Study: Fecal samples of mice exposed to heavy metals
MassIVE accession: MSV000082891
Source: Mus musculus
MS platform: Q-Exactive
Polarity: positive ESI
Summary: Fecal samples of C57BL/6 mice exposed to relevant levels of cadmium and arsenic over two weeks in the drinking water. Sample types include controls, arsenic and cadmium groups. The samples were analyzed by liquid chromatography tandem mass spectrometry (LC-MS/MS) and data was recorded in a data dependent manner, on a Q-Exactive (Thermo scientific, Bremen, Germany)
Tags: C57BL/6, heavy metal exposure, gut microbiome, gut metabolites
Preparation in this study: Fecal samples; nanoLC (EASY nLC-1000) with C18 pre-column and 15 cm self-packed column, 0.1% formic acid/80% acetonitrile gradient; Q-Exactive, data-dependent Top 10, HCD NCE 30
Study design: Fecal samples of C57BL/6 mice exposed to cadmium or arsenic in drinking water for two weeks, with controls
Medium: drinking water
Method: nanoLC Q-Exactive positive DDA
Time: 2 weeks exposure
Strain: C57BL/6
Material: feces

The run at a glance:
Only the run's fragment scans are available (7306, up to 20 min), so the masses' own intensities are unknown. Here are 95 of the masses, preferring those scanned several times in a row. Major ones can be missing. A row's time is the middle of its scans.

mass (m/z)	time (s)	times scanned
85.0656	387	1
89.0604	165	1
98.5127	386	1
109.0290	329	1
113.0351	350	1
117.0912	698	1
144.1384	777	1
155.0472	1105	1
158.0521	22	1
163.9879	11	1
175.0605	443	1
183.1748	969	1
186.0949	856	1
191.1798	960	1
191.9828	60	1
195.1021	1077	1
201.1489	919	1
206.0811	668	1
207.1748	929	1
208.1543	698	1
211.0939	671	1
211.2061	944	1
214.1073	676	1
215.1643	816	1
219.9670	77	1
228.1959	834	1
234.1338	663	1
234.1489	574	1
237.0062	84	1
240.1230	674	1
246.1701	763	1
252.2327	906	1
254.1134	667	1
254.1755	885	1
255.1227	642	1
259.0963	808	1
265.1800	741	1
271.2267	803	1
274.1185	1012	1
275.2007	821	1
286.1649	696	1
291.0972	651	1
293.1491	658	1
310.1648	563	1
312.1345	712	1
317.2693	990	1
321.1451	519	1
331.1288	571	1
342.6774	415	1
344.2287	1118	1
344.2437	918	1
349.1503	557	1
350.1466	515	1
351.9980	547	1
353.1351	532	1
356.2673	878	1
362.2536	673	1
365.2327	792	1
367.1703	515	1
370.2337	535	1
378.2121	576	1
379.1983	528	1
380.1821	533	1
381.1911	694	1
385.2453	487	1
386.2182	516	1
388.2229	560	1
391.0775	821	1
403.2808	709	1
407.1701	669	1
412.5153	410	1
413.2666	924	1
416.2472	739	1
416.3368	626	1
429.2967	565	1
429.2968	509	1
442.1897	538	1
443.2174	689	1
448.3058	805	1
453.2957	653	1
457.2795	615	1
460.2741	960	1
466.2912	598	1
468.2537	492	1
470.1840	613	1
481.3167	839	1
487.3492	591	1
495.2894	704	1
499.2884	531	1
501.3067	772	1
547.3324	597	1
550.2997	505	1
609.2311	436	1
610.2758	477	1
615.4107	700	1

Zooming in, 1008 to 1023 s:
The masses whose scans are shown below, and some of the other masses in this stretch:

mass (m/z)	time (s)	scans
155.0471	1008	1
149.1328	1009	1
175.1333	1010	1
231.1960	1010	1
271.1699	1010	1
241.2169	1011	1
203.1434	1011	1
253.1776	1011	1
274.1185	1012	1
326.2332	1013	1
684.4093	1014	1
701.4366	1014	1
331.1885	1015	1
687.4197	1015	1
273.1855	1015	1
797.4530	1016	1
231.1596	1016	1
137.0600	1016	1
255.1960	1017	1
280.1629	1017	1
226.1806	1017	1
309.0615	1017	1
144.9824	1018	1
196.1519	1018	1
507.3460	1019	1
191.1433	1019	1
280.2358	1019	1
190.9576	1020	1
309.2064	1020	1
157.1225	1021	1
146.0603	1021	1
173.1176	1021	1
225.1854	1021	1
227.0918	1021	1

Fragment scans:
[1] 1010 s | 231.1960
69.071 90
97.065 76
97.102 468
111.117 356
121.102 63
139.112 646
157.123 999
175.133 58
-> C13H27O3+; most likely C13H26O3 as [M+H]+. No structure assigned. Estimated probability 0.99.
Fragment ions:
- m/z 175.133 C9H19O3+ (C4H8 lost)
- m/z 157.123 C9H17O2+ (C4H10O lost)
- m/z 121.102 C9H13+
- m/z 111.117 C8H15+ (C5H12O3 lost)
- m/z 97.102 C7H13+ (C6H14O3 lost)
- m/z 97.065 C6H9O+
- m/z 69.071 C5H9+ (C8H18O3 lost)

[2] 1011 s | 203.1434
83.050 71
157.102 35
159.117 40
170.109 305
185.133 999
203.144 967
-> Composition C14H19O+; not identified further. Estimated probability 1.00.
Fragment ions:
- m/z 203.144 C14H19O+ precursor
- m/z 185.133 C14H17+ (H2O lost)
- m/z 170.109 C13H14+•
- m/z 83.050 C5H7O+ (C9H12 lost)

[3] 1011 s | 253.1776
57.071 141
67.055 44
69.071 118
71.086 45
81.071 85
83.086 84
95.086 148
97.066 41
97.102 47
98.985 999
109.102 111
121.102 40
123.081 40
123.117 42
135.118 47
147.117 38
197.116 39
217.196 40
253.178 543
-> Tentative composition C13H26NaO3+.

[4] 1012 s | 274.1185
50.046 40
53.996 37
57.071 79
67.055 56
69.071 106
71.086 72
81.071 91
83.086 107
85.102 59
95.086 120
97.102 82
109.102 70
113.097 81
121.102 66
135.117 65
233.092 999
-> Level 4: C14H16N3O3+.
Fragment ions:
- m/z 233.092 C12H13N2O3+ (C2H3N lost)
- m/z 121.102 C9H13+ (C5H3N3O3 lost)
- m/z 109.102 C8H13+ (C6H3N3O3 lost)
- m/z 95.086 C7H11+ (C7H5N3O3 lost)
- m/z 83.086 C6H11+ (C8H5N3O3 lost)
- m/z 81.071 C6H9+ (C8H7N3O3 lost)
- m/z 71.086 C5H11+
- m/z 69.071 C5H9+
- m/z 67.055 C5H7+
- m/z 57.071 C4H9+

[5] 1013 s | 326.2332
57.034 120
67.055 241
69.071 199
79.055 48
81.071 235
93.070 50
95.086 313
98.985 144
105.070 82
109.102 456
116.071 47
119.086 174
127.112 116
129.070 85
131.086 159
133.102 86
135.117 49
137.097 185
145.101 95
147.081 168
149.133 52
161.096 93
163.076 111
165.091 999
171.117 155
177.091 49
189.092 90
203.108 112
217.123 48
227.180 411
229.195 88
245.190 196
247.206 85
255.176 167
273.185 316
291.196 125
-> C18H32NO4+; most likely C18H28O4 as [M+NH4]+. No structure assigned. Estimated probability 0.93.
Fragment ions:
- m/z 291.196 C18H27O3+ (H2O + NH3 lost)
- m/z 273.185 C18H25O2+ (2 H2O + NH3 lost)
- m/z 255.176 C18H23O+
- m/z 247.206 C17H27O+ (CH5NO3 lost)
- m/z 245.190 C17H25O+
- m/z 229.195 C17H25+
- m/z 227.180 C17H23+
- m/z 177.091 C11H13O2+
- m/z 171.117 C13H15+
- m/z 165.091 C10H13O2+ (C8H19NO2 lost)
- m/z 163.076 C10H11O2+
- m/z 161.096 C11H13O+
- m/z 149.133 C11H17+ (C7H15NO4 lost)
- m/z 147.081 C10H11O+
- m/z 145.101 C11H13+
- m/z 137.097 C9H13O+ (C9H19NO3 lost)
- m/z 135.117 C10H15+ (C8H17NO4 lost)
- m/z 133.102 C10H13+ (C8H19NO4 lost)
- m/z 131.086 C10H11+
- m/z 129.070 C10H9+
- m/z 127.112 C8H15O+ (C10H17NO3 lost)
- m/z 119.086 C9H11+
- m/z 109.102 C8H13+
- m/z 105.070 C8H9+
- m/z 95.086 C7H11+
- m/z 93.070 C7H9+
- m/z 81.071 C6H9+
- m/z 79.055 C6H7+
- m/z 69.071 C5H9+
- m/z 67.055 C5H7+
- m/z 57.034 C3H5O+

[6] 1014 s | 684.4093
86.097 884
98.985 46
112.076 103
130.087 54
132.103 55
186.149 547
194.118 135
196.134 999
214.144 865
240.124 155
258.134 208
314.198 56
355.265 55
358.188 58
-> Composition C34H58N3O11+; not identified further. Estimated probability 0.94. Class: Peptidomimetics.
Fragment ions:
- m/z 358.188 C17H28NO7+
- m/z 355.265 C24H35O2+
- m/z 314.198 C16H28NO5+
- m/z 258.134 C12H20NO5+
- m/z 240.124 C12H18NO4+
- m/z 214.144 C11H20NO3+
- m/z 196.134 C11H18NO2+
- m/z 194.118 C11H16NO2+
- m/z 186.149 C10H20NO2+
- m/z 132.103 C6H14NO2+
- m/z 130.087 C6H12NO2+
- m/z 112.076 C6H10NO+
- m/z 86.097 C5H12N+

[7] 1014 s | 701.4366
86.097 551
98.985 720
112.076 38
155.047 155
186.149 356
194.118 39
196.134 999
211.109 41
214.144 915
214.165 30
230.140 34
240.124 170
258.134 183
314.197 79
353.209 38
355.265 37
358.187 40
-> C34H61N4O11+; most likely C34H57N3O11 as [M+NH4]+. No structure assigned. Estimated probability 0.91.
Fragment ions:
- m/z 358.187 C17H28NO7+
- m/z 314.197 C16H28NO5+
- m/z 258.134 C12H20NO5+
- m/z 240.124 C12H18NO4+
- m/z 214.144 C11H20NO3+
- m/z 211.109 C10H15N2O3+
- m/z 196.134 C11H18NO2+
- m/z 186.149 C10H20NO2+
- m/z 86.097 C5H12N+
Structure candidates for C34H57N3O11 [M+NH4]+, most likely first:
- CCC(C(=O)O)C1C(=O)OC(C(C)C)C(=O)N(C)C(C(C)C)C(=O)OC(C(C)C)C(=O)N(C)C(C(C)C)C(=O)OC(C(C)C)C(=O)N1C (in silico) (6%)
- CC(C)C1OC(=O)C(C(C)C)N(C)C(=O)C(C(C)C)OC(=O)C(C(C)CC(=O)O)N(C)C(=O)C(C(C)C)OC(=O)C(C(C)C)N(C)C1=O (in silico) (4%)
- CCC(C(=O)O)C1OC(=O)C(C(C)C)N(C)C(=O)C(C(C)C)OC(=O)C(C(C)C)N(C)C(=O)C(C(C)C)OC(=O)C(C(C)C)N(C)C1=O (in silico) (3%)
- other (87%)

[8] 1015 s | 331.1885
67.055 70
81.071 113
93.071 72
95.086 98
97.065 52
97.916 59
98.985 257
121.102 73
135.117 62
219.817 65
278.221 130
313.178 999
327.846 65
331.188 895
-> Tentative composition C18H28NaO4+. Estimated probability 0.82.
Fragment ions:
- m/z 331.188 C18H28NaO4+ precursor
- m/z 313.178 C18H26NaO3+ (H2O lost)
- m/z 135.117 C10H15+ (C8H13NaO4 lost)
- m/z 121.102 C9H13+
- m/z 97.065 C6H9O+
- m/z 95.086 C7H11+
- m/z 93.071 C7H9+
- m/z 81.071 C6H9+
- m/z 67.055 C5H7+

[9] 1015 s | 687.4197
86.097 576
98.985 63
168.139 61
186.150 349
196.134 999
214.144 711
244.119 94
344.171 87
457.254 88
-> C33H59N4O11+; most likely C33H55N3O11 as [M+NH4]+. No structure assigned. Estimated probability 0.93. Class: Peptidomimetics.
Fragment ions:
- m/z 457.254 C17H37N4O10+
- m/z 344.171 C16H26NO7+
- m/z 244.119 C11H18NO5+
- m/z 214.144 C11H20NO3+
- m/z 196.134 C11H18NO2+
- m/z 186.150 C10H20NO2+
- m/z 168.139 C10H18NO+
- m/z 86.097 C5H12N+
Structure candidates for C33H55N3O11 [M+NH4]+, most likely first:
- CC(C)C1OC(=O)C(C(C)C)N(C)C(=O)C(C(C)C)OC(=O)C(C(C)C(=O)O)N(C)C(=O)C(C(C)C)OC(=O)C(C(C)C)N(C)C1=O (in silico) (20%)
- CC(C)C1OC(=O)C(C(C)C)N(C)C(=O)C(C(C)C)OC(=O)C(C(C)C)N(C)C(=O)C(C(C)C(=O)O)OC(=O)C(C(C)C)N(C)C1=O (in silico) (3%)
- other (77%)

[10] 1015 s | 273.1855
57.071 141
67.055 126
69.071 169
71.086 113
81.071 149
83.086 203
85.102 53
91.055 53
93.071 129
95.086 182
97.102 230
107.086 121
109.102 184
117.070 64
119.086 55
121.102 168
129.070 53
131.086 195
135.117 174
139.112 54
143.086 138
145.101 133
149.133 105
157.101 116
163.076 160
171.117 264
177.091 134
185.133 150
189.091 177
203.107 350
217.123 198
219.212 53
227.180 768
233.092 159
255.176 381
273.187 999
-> Composition C18H25O2+; not identified further. Estimated probability 0.97.
Fragment ions:
- m/z 273.187 C18H25O2+ precursor
- m/z 255.176 C18H23O+ (H2O lost)
- m/z 227.180 C17H23+ (CH2O2 lost)
- m/z 217.123 C14H17O2+ (C4H8 lost)
- m/z 203.107 C13H15O2+ (C5H10 lost)
- m/z 189.091 C12H13O2+ (C6H12 lost)
- m/z 185.133 C14H17+ (C4H8O2 lost)
- m/z 177.091 C11H13O2+ (C7H12 lost)
- m/z 171.117 C13H15+ (C5H10O2 lost)
- m/z 163.076 C10H11O2+ (C8H14 lost)
- m/z 157.101 C12H13+ (C6H12O2 lost)
- m/z 149.133 C11H17+ (C7H8O2 lost)
- m/z 145.101 C11H13+ (C7H12O2 lost)
- m/z 143.086 C11H11+ (C7H14O2 lost)
- m/z 139.112 C9H15O+ (C9H10O lost)
- m/z 135.117 C10H15+ (C8H10O2 lost)
- m/z 131.086 C10H11+ (C8H14O2 lost)
- m/z 129.070 C10H9+ (C8H16O2 lost)
- m/z 121.102 C9H13+ (C9H12O2 lost)
- m/z 119.086 C9H11+ (C9H14O2 lost)
- m/z 117.070 C9H9+ (C9H16O2 lost)
- m/z 109.102 C8H13+ (C10H12O2 lost)
- m/z 107.086 C8H11+ (C10H14O2 lost)
- m/z 97.102 C7H13+ (C11H12O2 lost)
- m/z 95.086 C7H11+ (C11H14O2 lost)
- m/z 93.071 C7H9+ (C11H16O2 lost)
- m/z 91.055 C7H7+ (C11H18O2 lost)
- m/z 85.102 C6H13+ (C12H12O2 lost)
- m/z 83.086 C6H11+ (C12H14O2 lost)
- m/z 81.071 C6H9+ (C12H16O2 lost)
- m/z 71.086 C5H11+
- m/z 69.071 C5H9+
- m/z 67.055 C5H7+
- m/z 57.071 C4H9+

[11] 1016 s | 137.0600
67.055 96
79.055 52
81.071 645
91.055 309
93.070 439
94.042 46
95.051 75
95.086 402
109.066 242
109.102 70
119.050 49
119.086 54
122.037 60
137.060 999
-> C8H9O2+; most likely C8H8O2 as [M+H]+. No structure assigned. Estimated probability 0.81.
Fragment ions:
- m/z 137.060 C8H9O2+ precursor
- m/z 119.050 C8H7O+ (H2O lost)
- m/z 109.066 C7H9O+ (CO lost)
- m/z 95.051 C6H7O+ (C2H2O lost)
- m/z 93.070 C7H9+ (CO2 lost)
- m/z 91.055 C7H7+ (CH2O2 lost)
- m/z 81.071 C6H9+ (C2O2 lost)
- m/z 79.055 C6H7+ (C2H2O2 lost)
- m/z 67.055 C5H7+ (C3H2O2 lost)

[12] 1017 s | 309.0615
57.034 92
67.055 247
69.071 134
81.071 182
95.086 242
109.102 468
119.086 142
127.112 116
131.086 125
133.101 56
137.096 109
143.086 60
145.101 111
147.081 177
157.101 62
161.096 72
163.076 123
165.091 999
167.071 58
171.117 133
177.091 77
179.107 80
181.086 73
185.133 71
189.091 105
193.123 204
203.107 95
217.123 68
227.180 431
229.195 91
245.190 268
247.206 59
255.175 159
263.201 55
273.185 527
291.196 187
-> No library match. No confident formula. Low-mass fragments fit 119.086 C9H11+, 95.086 C7H11+, 81.071 C6H9+, 69.071 C5H9+, 67.055 C5H7+, 57.034 C3H5O+.

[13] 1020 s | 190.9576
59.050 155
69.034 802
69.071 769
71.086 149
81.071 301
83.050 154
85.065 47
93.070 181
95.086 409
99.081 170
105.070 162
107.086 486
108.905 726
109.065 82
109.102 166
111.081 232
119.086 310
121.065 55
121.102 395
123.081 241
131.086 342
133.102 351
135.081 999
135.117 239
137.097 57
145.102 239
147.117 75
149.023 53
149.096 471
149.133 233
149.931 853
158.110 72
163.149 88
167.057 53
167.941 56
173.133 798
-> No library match. No confident formula.

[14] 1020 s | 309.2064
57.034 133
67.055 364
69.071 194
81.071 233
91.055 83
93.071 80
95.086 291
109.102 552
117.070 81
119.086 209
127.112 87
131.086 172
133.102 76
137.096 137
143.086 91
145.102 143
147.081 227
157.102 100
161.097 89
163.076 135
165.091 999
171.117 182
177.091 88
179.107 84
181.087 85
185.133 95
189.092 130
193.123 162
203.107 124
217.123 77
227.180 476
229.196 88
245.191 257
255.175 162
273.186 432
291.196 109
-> Composition C18H29O4+; not identified further. Estimated probability 0.99.
Fragment ions:
- m/z 291.196 C18H27O3+ (H2O lost)
- m/z 273.186 C18H25O2+ (2 H2O lost)
- m/z 255.175 C18H23O+ (3 H2O lost)
- m/z 245.191 C17H25O+ (CH2O2 + H2O lost)
- m/z 229.196 C17H25+ (CH4O4 lost)
- m/z 227.180 C17H23+
- m/z 193.123 C12H17O2+ (C6H12O2 lost)
- m/z 181.087 C10H13O3+ (C8H16O lost)
- m/z 179.107 C11H15O2+ (C7H14O2 lost)
- m/z 177.091 C11H13O2+ (C7H16O2 lost)
- m/z 165.091 C10H13O2+ (C8H16O2 lost)
- m/z 163.076 C10H11O2+ (C8H18O2 lost)
- m/z 161.097 C11H13O+ (C7H16O3 lost)
- m/z 157.102 C12H13+
- m/z 147.081 C10H11O+ (C8H18O3 lost)
- m/z 145.102 C11H13+ (C7H16O4 lost)
- m/z 143.086 C11H11+
- m/z 137.096 C9H13O+ (C9H16O3 lost)
- m/z 133.102 C10H13+ (C8H16O4 lost)
- m/z 131.086 C10H11+ (C8H18O4 lost)
- m/z 127.112 C8H15O+ (C10H14O3 lost)
- m/z 119.086 C9H11+ (C9H18O4 lost)
- m/z 117.070 C9H9+ (C9H20O4 lost)
- m/z 109.102 C8H13+
- m/z 95.086 C7H11+
- m/z 93.071 C7H9+
- m/z 91.055 C7H7+
- m/z 81.071 C6H9+
- m/z 69.071 C5H9+
- m/z 67.055 C5H7+
- m/z 57.034 C3H5O+

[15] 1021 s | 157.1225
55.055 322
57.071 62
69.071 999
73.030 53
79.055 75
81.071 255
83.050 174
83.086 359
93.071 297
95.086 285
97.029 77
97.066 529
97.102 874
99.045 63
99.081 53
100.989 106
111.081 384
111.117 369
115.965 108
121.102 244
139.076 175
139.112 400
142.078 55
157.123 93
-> C9H17O2+; most likely C9H16O2 as [M+H]+. No structure assigned. Estimated probability 0.96.
Fragment ions:
- m/z 157.123 C9H17O2+ precursor
- m/z 139.112 C9H15O+ (H2O lost)
- m/z 121.102 C9H13+ (2 H2O lost)
- m/z 111.117 C8H15+ (CH2O2 lost)
- m/z 111.081 C7H11O+ (C2H6O lost)
- m/z 99.081 C6H11O+ (C3H6O lost)
- m/z 99.045 C5H7O2+ (C4H10 lost)
- m/z 97.102 C7H13+ (C2H4O2 lost)
- m/z 97.066 C6H9O+ (C3H8O lost)
- m/z 95.086 C7H11+ (C2H6O2 lost)
- m/z 93.071 C7H9+
- m/z 83.086 C6H11+ (C3H6O2 lost)
- m/z 83.050 C5H7O+ (C4H10O lost)
- m/z 81.071 C6H9+ (C3H8O2 lost)
- m/z 79.055 C6H7+
- m/z 73.030 C3H5O2+ (C6H12 lost)
- m/z 69.071 C5H9+ (C4H8O2 lost)
- m/z 57.071 C4H9+ (C5H8O2 lost)
- m/z 55.055 C4H7+ (C5H10O2 lost)

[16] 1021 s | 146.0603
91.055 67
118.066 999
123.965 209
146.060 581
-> Composition C9H8NO+; not identified further. Estimated probability 1.00.
Fragment ions:
- m/z 146.060 C9H8NO+ precursor
- m/z 118.066 C8H8N+ (CO lost)
- m/z 91.055 C7H7+ (C2HNO lost)

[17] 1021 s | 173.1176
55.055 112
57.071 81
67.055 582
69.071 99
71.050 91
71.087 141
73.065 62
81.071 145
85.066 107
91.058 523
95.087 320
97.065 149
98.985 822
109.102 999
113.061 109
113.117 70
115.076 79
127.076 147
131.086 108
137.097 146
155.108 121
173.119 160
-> C9H17O3+; most likely C9H16O3 as [M+H]+. No structure assigned. Estimated probability 0.92.
Fragment ions:
- m/z 173.119 C9H17O3+ precursor
- m/z 155.108 C9H15O2+ (H2O lost)
- m/z 137.097 C9H13O+ (2 H2O lost)
- m/z 127.076 C7H11O2+ (C2H6O lost)
- m/z 115.076 C6H11O2+ (C3H6O lost)
- m/z 113.061 C6H9O2+ (C3H8O lost)
- m/z 109.102 C8H13+ (CH2O2 + H2O lost)
- m/z 97.065 C6H9O+ (C3H8O2 lost)
- m/z 95.087 C7H11+ (C2H6O3 lost)
- m/z 85.066 C5H9O+ (C4H8O2 lost)
- m/z 81.071 C6H9+ (C3H8O3 lost)
- m/z 73.065 C4H9O+ (C5H8O2 lost)
- m/z 71.087 C5H11+ (C4H6O3 lost)
- m/z 71.050 C4H7O+ (C5H10O2 lost)
- m/z 69.071 C5H9+ (C4H8O3 lost)
- m/z 67.055 C5H7+ (C4H10O3 lost)
- m/z 57.071 C4H9+ (C5H8O3 lost)
- m/z 55.055 C4H7+ (C5H10O3 lost)

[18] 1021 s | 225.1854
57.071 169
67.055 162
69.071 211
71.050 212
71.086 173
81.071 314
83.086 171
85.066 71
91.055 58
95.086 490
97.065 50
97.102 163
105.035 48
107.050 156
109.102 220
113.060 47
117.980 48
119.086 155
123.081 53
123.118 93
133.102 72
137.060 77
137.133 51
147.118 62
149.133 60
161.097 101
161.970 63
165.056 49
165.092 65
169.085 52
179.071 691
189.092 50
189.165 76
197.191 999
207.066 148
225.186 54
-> Composition C14H25O2+; not identified further. Estimated probability 1.00. Class: Fatty Acyls.
Fragment ions:
- m/z 225.186 C14H25O2+ precursor
- m/z 197.191 C13H25O+ (CO lost)
- m/z 189.165 C14H21+ (2 H2O lost)
- m/z 149.133 C11H17+ (C3H8O2 lost)
- m/z 147.118 C11H15+
- m/z 137.133 C10H17+ (C4H8O2 lost)
- m/z 123.118 C9H15+ (C5H10O2 lost)
- m/z 123.081 C8H11O+ (C6H14O lost)
- m/z 119.086 C9H11+
- m/z 113.060 C6H9O2+ (C8H16 lost)
- m/z 109.102 C8H13+ (C6H12O2 lost)
- m/z 107.050 C7H7O+
- m/z 97.102 C7H13+ (C7H12O2 lost)
- m/z 97.065 C6H9O+ (C8H16O lost)
- m/z 95.086 C7H11+ (C7H14O2 lost)
- m/z 91.055 C7H7+
- m/z 85.066 C5H9O+ (C9H16O lost)
- m/z 83.086 C6H11+ (C8H14O2 lost)
- m/z 81.071 C6H9+ (C8H16O2 lost)
- m/z 71.086 C5H11+ (C9H14O2 lost)
- m/z 71.050 C4H7O+ (C10H18O lost)
- m/z 69.071 C5H9+ (C9H16O2 lost)
- m/z 67.055 C5H7+ (C9H18O2 lost)
- m/z 57.071 C4H9+ (C10H16O2 lost)

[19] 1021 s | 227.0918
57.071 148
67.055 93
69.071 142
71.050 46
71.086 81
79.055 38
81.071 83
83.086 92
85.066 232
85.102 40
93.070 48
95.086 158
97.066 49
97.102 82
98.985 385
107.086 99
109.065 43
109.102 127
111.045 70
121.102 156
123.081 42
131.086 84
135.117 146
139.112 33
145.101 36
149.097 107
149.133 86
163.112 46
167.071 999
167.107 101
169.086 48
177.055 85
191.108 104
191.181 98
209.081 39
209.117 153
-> C11H15O5+; most likely C11H14O5 as [M+H]+. No structure assigned. Estimated probability 0.92.
Fragment ions:
- m/z 177.055 C10H9O3+
- m/z 169.086 C9H13O3+ (C2H2O2 lost)
- m/z 167.071 C9H11O3+ (C2H4O2 lost)
- m/z 149.097 C10H13O+ (CH2O4 lost)
- m/z 131.086 C10H11+ (CH4O5 lost)
- m/z 123.081 C8H11O+ (C3H4O4 lost)
- m/z 121.102 C9H13+ (C2H2O5 lost)
- m/z 111.045 C6H7O2+ (C5H8O3 lost)
- m/z 109.102 C8H13+ (C3H2O5 lost)
- m/z 109.065 C7H9O+ (C4H6O4 lost)
- m/z 107.086 C8H11+ (C3H4O5 lost)
- m/z 97.102 C7H13+ (C4H2O5 lost)
- m/z 97.066 C6H9O+ (C5H6O4 lost)
- m/z 95.086 C7H11+ (C4H4O5 lost)
- m/z 93.070 C7H9+ (C4H6O5 lost)
- m/z 85.066 C5H9O+ (C6H6O4 lost)
- m/z 83.086 C6H11+ (C5H4O5 lost)
- m/z 81.071 C6H9+ (C5H6O5 lost)
- m/z 71.086 C5H11+ (C6H4O5 lost)
- m/z 71.050 C4H7O+ (C7H8O4 lost)
- m/z 69.071 C5H9+ (C6H6O5 lost)
- m/z 67.055 C5H7+ (C6H8O5 lost)
- m/z 57.071 C4H9+ (C7H6O5 lost)

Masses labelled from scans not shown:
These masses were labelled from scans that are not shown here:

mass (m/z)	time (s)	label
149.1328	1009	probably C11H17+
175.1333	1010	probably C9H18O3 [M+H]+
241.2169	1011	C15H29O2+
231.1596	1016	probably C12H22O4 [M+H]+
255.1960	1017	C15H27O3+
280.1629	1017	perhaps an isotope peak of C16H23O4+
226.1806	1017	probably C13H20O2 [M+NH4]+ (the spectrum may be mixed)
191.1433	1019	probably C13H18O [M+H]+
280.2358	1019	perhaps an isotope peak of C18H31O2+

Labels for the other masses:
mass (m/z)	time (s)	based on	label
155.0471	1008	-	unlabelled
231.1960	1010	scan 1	probably C13H26O3 [M+H]+
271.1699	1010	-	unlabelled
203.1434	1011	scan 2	C14H19O+
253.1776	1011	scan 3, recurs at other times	tentatively C13H26NaO3+ (perhaps background, or a peak's tail)
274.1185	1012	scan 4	C14H16N3O3+
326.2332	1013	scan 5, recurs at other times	probably C18H28O4 [M+NH4]+ (perhaps background, or a peak's tail)
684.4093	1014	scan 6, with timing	probably [M+H]+ of the molecule that gives 701.4366 (C34H57N3O11)
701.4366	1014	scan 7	probably C34H57N3O11 [M+NH4]+
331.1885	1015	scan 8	tentatively C18H28NaO4+
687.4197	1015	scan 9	probably C33H55N3O11 [M+NH4]+
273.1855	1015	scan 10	C18H25O2+
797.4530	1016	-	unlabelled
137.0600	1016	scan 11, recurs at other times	probably C8H8O2 [M+H]+ (perhaps background, or a peak's tail)
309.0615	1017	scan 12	unlabelled
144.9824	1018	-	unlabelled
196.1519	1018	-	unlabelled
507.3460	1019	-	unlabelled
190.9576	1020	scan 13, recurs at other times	unlabelled (perhaps background, or a peak's tail)
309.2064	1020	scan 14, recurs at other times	C18H29O4+ (perhaps background, or a peak's tail)
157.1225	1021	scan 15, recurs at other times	probably C9H16O2 [M+H]+ (perhaps background, or a peak's tail)
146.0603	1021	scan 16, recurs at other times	C9H8NO+ (perhaps background, or a peak's tail)
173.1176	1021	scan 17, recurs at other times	probably C9H16O3 [M+H]+ (perhaps background, or a peak's tail)
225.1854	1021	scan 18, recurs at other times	C14H25O2+ (perhaps background, or a peak's tail)
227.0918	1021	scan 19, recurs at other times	probably C11H14O5 [M+H]+ (perhaps background, or a peak's tail)

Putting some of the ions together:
- At 1014 s, 2 masses probably come from one molecule, C34H57N3O11: 701.4366 [M+NH4]+ and 684.4093 [M+H]+.